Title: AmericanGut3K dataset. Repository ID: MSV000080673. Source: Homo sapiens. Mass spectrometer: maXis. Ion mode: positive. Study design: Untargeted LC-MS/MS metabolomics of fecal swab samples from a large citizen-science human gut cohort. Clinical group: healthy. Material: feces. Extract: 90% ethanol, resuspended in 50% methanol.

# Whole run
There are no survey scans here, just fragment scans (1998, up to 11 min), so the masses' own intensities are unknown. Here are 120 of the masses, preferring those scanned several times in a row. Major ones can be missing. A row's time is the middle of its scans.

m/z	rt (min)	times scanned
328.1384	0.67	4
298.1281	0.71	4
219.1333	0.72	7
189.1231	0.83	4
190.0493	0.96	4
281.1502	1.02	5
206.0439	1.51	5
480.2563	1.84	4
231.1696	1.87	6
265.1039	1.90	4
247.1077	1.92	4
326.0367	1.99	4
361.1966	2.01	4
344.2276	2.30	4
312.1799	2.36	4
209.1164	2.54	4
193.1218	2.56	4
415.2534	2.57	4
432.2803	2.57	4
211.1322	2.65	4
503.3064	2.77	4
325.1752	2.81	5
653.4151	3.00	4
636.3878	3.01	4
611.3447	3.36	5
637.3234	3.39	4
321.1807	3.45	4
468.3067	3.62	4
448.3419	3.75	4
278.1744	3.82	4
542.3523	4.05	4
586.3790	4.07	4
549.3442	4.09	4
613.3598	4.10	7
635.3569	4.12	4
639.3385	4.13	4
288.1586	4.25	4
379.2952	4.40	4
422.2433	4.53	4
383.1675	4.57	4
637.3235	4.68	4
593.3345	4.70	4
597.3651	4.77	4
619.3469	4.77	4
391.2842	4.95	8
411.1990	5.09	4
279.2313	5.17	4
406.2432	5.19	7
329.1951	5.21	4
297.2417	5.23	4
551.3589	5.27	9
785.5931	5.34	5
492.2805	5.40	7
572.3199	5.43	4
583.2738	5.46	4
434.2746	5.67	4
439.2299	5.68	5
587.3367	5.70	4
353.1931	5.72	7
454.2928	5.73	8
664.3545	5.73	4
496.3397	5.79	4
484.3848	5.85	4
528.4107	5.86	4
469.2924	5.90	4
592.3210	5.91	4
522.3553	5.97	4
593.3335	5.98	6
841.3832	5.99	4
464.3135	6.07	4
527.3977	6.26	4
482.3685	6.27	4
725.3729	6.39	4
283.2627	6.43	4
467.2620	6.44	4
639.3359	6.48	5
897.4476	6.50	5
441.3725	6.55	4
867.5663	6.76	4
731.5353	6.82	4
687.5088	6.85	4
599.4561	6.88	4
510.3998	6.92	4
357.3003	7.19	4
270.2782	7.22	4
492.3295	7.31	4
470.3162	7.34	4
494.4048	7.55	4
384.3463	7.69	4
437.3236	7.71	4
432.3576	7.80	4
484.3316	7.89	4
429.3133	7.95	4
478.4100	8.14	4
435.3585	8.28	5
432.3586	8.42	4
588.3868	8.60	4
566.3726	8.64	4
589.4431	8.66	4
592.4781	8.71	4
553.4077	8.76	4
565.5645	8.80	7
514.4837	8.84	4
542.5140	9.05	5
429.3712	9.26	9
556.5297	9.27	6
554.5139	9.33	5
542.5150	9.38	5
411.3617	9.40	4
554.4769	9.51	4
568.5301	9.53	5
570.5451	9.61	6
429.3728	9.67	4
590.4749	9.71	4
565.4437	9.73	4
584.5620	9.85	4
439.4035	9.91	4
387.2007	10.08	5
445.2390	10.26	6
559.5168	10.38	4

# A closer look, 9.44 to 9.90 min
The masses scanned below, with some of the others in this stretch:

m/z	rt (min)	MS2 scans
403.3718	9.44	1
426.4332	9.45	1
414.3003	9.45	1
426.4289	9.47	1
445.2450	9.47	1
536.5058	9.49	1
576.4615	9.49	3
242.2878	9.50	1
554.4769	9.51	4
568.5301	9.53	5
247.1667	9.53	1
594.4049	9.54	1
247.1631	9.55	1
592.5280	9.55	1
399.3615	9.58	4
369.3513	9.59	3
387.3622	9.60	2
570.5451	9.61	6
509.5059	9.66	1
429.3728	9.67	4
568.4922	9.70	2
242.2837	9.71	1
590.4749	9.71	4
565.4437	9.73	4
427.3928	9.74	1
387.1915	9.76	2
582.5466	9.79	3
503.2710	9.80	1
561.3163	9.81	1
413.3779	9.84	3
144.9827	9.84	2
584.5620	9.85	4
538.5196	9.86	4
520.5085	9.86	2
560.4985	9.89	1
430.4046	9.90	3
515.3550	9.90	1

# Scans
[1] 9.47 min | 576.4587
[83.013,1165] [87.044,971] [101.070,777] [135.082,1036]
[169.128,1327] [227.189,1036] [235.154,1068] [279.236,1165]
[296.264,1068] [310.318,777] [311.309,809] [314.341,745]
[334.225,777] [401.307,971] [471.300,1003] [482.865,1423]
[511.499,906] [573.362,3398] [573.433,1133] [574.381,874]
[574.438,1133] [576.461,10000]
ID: Tentative composition C33H63NNaO5+. This ion alone may not settle the call.

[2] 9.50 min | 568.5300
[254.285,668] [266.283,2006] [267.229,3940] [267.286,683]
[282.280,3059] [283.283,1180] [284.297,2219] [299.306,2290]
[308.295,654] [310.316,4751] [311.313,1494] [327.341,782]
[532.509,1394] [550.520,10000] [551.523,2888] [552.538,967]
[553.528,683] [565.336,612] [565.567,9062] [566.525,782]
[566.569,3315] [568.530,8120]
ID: Ion formula C35H70NO4+; adduct and structure open. A better scan would help confirm this.

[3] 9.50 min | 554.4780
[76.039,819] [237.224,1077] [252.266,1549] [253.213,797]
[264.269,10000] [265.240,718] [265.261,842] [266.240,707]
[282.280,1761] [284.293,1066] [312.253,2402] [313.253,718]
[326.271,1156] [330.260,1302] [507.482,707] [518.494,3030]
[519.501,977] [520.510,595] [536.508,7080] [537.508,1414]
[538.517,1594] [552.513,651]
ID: [M+H]+ of C33H63NO5; a weak lead is CC(C)CCCCCCCCCCCC(=O)OC(CCCCCCCCCCC(C)C)CC(=O)NCC(=O)O or something close to it. Likely class: Carboxylic acids and derivatives.
Structure candidates for C33H63NO5 [M+H]+, most likely first: 23% CC(C)CCCCCCCCCCCC(=O)OC(CCCCCCCCCCC(C)C)CC(=O)NCC(=O)O | 4% Topostin B-553, CCCCCCCCCCCCCC(CC(=O)NCC(=O)O)OC(=O)CCCCCCCCCCCC(C)C | 73% something else
Assigned peaks: 312.253 = C18H34NO3+ | 284.293 = C18H38NO+ | 282.280 = C18H36NO+ | 264.269 = C18H34N+ | 252.266 = C17H34N+ | 76.039 = C2H6NO2+

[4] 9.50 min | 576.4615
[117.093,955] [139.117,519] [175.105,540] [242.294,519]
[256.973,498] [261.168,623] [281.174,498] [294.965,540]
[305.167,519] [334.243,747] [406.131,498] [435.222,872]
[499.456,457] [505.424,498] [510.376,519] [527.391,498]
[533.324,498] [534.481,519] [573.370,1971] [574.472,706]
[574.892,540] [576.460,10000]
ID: Comes out with scan 3, and the two masses fit one molecule, C33H63NO5, as [M+H]+ there and [M+Na]+ here. That would make the ion C33H63NNaO5+.

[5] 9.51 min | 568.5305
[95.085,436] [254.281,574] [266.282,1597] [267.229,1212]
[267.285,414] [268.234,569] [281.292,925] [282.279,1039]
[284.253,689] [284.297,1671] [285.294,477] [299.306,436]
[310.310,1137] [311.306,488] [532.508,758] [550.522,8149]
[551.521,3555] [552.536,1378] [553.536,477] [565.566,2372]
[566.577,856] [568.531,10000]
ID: Ion formula C35H70NO4+; adduct and structure open. A better scan would help confirm this.

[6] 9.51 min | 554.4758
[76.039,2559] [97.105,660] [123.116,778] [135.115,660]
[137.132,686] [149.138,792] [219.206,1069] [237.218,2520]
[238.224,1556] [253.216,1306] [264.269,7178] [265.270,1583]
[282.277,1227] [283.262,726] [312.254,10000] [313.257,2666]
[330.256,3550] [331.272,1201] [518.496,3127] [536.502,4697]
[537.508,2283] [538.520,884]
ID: [M+H]+ of C33H63NO5; a weak lead is CC(C)CCCCCCCCCCCC(=O)OC(CCCCCCCCCCC(C)C)CC(=O)NCC(=O)O or something close to it. Likely class: Carboxylic acids and derivatives.
Structure candidates for C33H63NO5 [M+H]+, most likely first: 15% CC(C)CCCCCCCCCCCC(=O)OC(CCCCCCCCCCC(C)C)CC(=O)NCC(=O)O | 10% Topostin B-553, CCCCCCCCCCCCCC(CC(=O)NCC(=O)O)OC(=O)CCCCCCCCCCCC(C)C | 75% something else
Assigned peaks: 312.254 = C18H34NO3+ | 283.262 = C18H35O2+ | 282.277 = C18H36NO+ | 264.269 = C18H34N+ | 253.216 = C16H29O2+ | 137.132 = C10H17+ | 135.115 = C10H15+ | 123.116 = C9H15+ | 76.039 = C2H6NO2+

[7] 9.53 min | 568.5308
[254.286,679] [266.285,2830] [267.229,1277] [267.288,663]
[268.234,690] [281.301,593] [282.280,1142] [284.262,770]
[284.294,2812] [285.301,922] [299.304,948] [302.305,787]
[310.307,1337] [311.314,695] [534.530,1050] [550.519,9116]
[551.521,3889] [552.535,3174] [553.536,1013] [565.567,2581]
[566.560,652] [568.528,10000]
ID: Tentatively the lipid Cer 35:1;O3 (C35H69NO4, [M+H]+). A better scan would help confirm this.
Assigned peaks: 568.528 = C35H70NO4+ (precursor) | 550.519 = C35H68NO3+ (H2O lost) | 310.307 = C20H40NO+ | 302.305 = C18H40NO2+ | 284.294 = C18H38NO+ | 267.229 = C17H31O2+

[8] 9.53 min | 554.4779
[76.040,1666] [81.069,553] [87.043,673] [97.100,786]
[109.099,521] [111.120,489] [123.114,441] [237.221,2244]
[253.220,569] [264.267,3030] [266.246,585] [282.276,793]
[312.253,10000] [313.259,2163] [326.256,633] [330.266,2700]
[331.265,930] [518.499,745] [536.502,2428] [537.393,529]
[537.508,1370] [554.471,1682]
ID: [M+H]+ of C33H63NO5; a weak lead is CC(C)CCCCCCCCCCCC(=O)OC(CCCCCCCCCCC(C)C)CC(=O)NCC(=O)O or something close to it. Likely class: Carboxylic acids and derivatives.
Structure candidates for C33H63NO5 [M+H]+, most likely first: 15% CC(C)CCCCCCCCCCCC(=O)OC(CCCCCCCCCCC(C)C)CC(=O)NCC(=O)O | 10% Topostin B-553, CCCCCCCCCCCCCC(CC(=O)NCC(=O)O)OC(=O)CCCCCCCCCCCC(C)C | 75% something else
Assigned peaks: 554.471 = C33H64NO5+ (precursor) | 312.253 = C18H34NO3+ | 282.276 = C18H36NO+ | 266.246 = C17H32NO+ | 264.267 = C18H34N+ | 237.221 = C16H29O+ | 97.100 = C7H13+ | 87.043 = C4H7O2+ | 81.069 = C6H9+ | 76.040 = C2H6NO2+

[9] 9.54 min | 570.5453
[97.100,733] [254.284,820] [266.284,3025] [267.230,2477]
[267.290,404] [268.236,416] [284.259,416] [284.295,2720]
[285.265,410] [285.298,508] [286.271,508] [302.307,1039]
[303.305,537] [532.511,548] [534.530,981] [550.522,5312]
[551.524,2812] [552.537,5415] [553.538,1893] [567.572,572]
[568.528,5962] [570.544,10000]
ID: Ion formula C35H72NO4+; adduct and structure open.

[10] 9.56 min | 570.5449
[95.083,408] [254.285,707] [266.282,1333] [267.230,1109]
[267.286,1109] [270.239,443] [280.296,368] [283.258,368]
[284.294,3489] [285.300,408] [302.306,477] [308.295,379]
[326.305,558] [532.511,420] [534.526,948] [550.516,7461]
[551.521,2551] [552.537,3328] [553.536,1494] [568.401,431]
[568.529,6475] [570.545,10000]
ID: Ion formula C35H72NO4+; adduct and structure open.

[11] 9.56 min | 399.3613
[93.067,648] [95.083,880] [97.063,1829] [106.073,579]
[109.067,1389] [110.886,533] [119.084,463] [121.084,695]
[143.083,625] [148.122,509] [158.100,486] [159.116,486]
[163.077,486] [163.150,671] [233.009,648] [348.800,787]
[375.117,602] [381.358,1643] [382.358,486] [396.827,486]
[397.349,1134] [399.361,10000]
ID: Ion formula C28H47O+; adduct and structure open. A better scan would help confirm this.

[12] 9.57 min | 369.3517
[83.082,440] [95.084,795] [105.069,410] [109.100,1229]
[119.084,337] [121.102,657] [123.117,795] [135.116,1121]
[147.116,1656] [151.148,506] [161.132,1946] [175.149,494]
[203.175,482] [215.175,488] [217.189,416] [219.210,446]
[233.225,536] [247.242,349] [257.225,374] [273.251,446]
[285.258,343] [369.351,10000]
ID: Ion formula C27H45+; adduct and structure open. Likely class: Steroids and steroid derivatives.
Assigned peaks: 369.351 = C27H45+ (precursor) | 285.258 = C21H33+ (C6H12 lost) | 257.225 = C19H29+ | 247.242 = C18H31+ | 233.225 = C17H29+ | 219.210 = C16H27+ | 161.132 = C12H17+ | 151.148 = C11H19+ | 147.116 = C11H15+ | 135.116 = C10H15+ | 123.117 = C9H15+ | 121.102 = C9H13+ | 109.100 = C8H13+ | 105.069 = C8H9+

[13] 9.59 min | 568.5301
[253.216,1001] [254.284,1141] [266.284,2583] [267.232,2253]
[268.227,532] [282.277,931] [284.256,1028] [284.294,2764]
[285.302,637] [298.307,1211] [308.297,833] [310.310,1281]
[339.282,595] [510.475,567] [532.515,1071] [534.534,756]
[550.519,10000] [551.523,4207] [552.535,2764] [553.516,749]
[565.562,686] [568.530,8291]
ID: Ion C35H70NO4+, likely [M+H]+ of C35H69NO4; structure open. Likely class: Sphingolipids.
Assigned peaks: 568.530 = C35H70NO4+ (precursor) | 550.519 = C35H68NO3+ (H2O lost) | 310.310 = C20H40NO+ | 298.307 = C19H40NO+ | 284.294 = C18H38NO+ | 284.256 = C17H34NO2+ | 282.277 = C18H36NO+ | 268.227 = C16H30NO2+ | 267.232 = C17H31O2+ | 266.284 = C18H36N+ | 254.284 = C17H36N+ | 253.216 = C16H29O2+

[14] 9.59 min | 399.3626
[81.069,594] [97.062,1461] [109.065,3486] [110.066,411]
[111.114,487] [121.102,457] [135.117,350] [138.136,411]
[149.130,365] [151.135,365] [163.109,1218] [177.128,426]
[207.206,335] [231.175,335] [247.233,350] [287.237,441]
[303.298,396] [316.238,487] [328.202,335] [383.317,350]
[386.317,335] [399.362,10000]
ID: Ion C28H47O+, likely [M+H]+ of C28H46O; structure open.

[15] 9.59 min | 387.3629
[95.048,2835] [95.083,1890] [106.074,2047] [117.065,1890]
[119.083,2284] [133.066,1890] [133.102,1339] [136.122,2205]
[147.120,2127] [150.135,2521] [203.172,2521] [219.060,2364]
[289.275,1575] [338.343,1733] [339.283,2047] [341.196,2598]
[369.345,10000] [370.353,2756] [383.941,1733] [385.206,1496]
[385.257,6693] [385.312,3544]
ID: Tentative composition C27H47O+.

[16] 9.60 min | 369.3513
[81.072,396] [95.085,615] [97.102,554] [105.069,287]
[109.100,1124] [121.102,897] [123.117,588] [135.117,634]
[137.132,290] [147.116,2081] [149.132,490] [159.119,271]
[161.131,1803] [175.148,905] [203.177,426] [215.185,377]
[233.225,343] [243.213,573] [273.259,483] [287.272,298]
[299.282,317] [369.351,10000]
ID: Ion formula C27H45+; adduct and structure open. Likely class: Steroids and steroid derivatives.
Assigned peaks: 369.351 = C27H45+ (precursor) | 287.272 = C21H35+ (C6H10 lost) | 233.225 = C17H29+ | 175.148 = C13H19+ | 161.131 = C12H17+ | 149.132 = C11H17+ | 147.116 = C11H15+ | 137.132 = C10H17+ | 135.117 = C10H15+ | 123.117 = C9H15+ | 109.100 = C8H13+ | 105.069 = C8H9+ | 95.085 = C7H11+

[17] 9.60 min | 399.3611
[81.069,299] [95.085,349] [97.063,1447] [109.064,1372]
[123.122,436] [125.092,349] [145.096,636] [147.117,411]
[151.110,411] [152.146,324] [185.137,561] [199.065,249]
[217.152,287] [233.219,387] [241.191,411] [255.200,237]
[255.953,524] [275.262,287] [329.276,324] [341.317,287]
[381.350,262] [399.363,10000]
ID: Ion formula C28H47O+; adduct and structure open.

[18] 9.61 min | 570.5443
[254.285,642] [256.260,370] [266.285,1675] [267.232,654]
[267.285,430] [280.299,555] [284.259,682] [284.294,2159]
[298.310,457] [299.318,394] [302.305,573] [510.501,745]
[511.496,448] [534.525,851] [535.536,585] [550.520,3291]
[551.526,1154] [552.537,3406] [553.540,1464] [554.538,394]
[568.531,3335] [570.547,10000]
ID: Ion formula C35H72NO4+; adduct and structure open.

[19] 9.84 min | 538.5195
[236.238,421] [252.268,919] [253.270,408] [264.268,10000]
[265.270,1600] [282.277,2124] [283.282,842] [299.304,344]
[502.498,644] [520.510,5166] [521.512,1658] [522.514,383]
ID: The fragments point to ceramide: Cer 18:1;O2/16:0, C34H67NO3, [M+H]+.
Assigned peaks: 502.498 = C34H64NO+ (2 H2O lost) | 282.277 = C18H36NO+ | 264.268 = C18H34N+ | 252.268 = C17H34N+

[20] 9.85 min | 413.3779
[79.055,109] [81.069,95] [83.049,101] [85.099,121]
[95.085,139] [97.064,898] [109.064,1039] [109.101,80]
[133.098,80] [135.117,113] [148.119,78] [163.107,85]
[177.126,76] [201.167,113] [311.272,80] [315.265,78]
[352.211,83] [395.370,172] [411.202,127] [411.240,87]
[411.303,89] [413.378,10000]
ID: Ion formula C29H49O+; adduct and structure open. Likely class: Steroids and steroid derivatives.
Structure candidates for C29H48O [M+H]+, most likely first: 13% CCC1CC2=CC(=O)CCC2(C)C2CCC3(C)C(C(C)CCCC(C)C)CCC3C12 | 6% CC(C)CCCC(C)C1CCC2C3C(CCC12C)C1(C)CCC(=O)C=C1CC3(C)C | 81% something else
Assigned peaks: 413.378 = C29H49O+ (precursor) | 315.265 = C22H35O+ (C7H14 lost) | 311.272 = C23H35+ | 177.126 = C12H17O+ | 135.117 = C10H15+ | 109.101 = C8H13+ | 109.064 = C7H9O+ | 97.064 = C6H9O+ | 95.085 = C7H11+ | 83.049 = C5H7O+ | 81.069 = C6H9+

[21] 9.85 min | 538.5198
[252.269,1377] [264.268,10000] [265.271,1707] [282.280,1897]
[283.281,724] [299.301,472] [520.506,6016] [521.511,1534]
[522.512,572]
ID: Fragments are those of a ceramide. Mass fits Cer 18:1;O2/16:0, C34H67NO3, as [M+H]+.
Assigned peaks: 520.506 = C34H66NO2+ (H2O lost) | 282.280 = C18H36NO+ | 264.268 = C18H34N+ | 252.269 = C17H34N+

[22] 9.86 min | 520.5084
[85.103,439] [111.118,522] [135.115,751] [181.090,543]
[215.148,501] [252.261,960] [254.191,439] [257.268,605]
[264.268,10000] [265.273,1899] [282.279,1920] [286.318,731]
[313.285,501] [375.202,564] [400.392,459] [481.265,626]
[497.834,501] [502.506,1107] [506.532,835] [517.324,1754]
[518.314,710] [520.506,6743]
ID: Elutes with scan 19, and together they fit one molecule, C34H67NO3, as [M+H]+ there and [M+H-H2O]+ here. That would make the ion C34H66NO2+.
Assigned peaks: 520.506 = C34H66NO2+ (precursor) | 282.279 = C18H36NO+ | 264.268 = C18H34N+ | 135.115 = C10H15+

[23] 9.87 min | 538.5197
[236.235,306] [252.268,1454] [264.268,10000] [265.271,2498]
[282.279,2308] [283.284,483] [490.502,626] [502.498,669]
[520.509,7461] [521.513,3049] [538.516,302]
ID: The fragments point to ceramide: Cer 18:1;O2/16:0, C34H67NO3, [M+H]+.
Assigned peaks: 538.516 = C34H68NO3+ (precursor) | 520.509 = C34H66NO2+ (H2O lost) | 502.498 = C34H64NO+ (2 H2O lost) | 282.279 = C18H36NO+ | 264.268 = C18H34N+ | 252.268 = C17H34N+

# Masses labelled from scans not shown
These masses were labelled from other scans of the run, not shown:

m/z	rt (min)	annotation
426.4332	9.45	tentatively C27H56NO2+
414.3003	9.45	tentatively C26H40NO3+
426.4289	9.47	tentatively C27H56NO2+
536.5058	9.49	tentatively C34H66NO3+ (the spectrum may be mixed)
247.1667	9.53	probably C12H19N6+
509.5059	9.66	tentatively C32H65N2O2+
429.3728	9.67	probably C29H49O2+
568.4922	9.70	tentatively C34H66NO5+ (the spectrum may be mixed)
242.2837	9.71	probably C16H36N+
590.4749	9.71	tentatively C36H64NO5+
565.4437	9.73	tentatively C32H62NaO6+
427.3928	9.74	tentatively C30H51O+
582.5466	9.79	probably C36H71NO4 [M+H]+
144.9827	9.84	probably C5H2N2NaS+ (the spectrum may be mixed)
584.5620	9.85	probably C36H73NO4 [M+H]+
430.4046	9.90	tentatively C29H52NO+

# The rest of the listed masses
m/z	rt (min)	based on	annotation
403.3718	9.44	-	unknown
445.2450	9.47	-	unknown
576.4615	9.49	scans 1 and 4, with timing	probably [M+Na]+ of the molecule that gives 554.4769 (C33H63NO5)
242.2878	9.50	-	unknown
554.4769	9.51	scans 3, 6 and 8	tentatively CC(C)CCCCCCCCCCCC(=O)OC(CCCCCCCCCCC(C)C)CC(=O)NCC(=O)O or an isomer, C33H63NO5 [M+H]+
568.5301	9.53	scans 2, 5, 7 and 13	tentatively Cer 35:1;O3, C35H69NO4 [M+H]+
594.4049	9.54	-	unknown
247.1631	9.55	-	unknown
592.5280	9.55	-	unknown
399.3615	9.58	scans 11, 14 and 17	probably C28H46O [M+H]+
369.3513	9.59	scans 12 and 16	C27H45+
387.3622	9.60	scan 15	tentatively C27H47O+
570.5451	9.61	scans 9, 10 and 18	probably C35H72NO4+
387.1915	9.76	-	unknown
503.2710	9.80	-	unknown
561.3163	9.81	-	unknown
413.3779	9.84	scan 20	C29H49O+
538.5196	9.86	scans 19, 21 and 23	Cer 18:1;O2/16:0, C34H67NO3 [M+H]+
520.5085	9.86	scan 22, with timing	probably [M+H-H2O]+ of the molecule that gives 538.5196 (Cer 18:1;O2/16:0)
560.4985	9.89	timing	probably [M+Na]+ of the molecule that gives 538.5196 (Cer 18:1;O2/16:0)
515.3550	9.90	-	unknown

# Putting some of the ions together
- At 9.51 min, 2 masses probably come from one molecule, tentatively CC(C)CCCCCCCCCCCC(=O)OC(CCCCCCCCCCC(C)C)CC(=O)NCC(=O)O or an isomer (C33H63NO5): 554.4769 [M+H]+ and 576.4615 [M+Na]+.
- At 9.86 min, 3 masses probably come from one molecule, Cer 18:1;O2/16:0 (C34H67NO3): 538.5196 [M+H]+, 560.4985 [M+Na]+ and 520.5085 [M+H-H2O]+.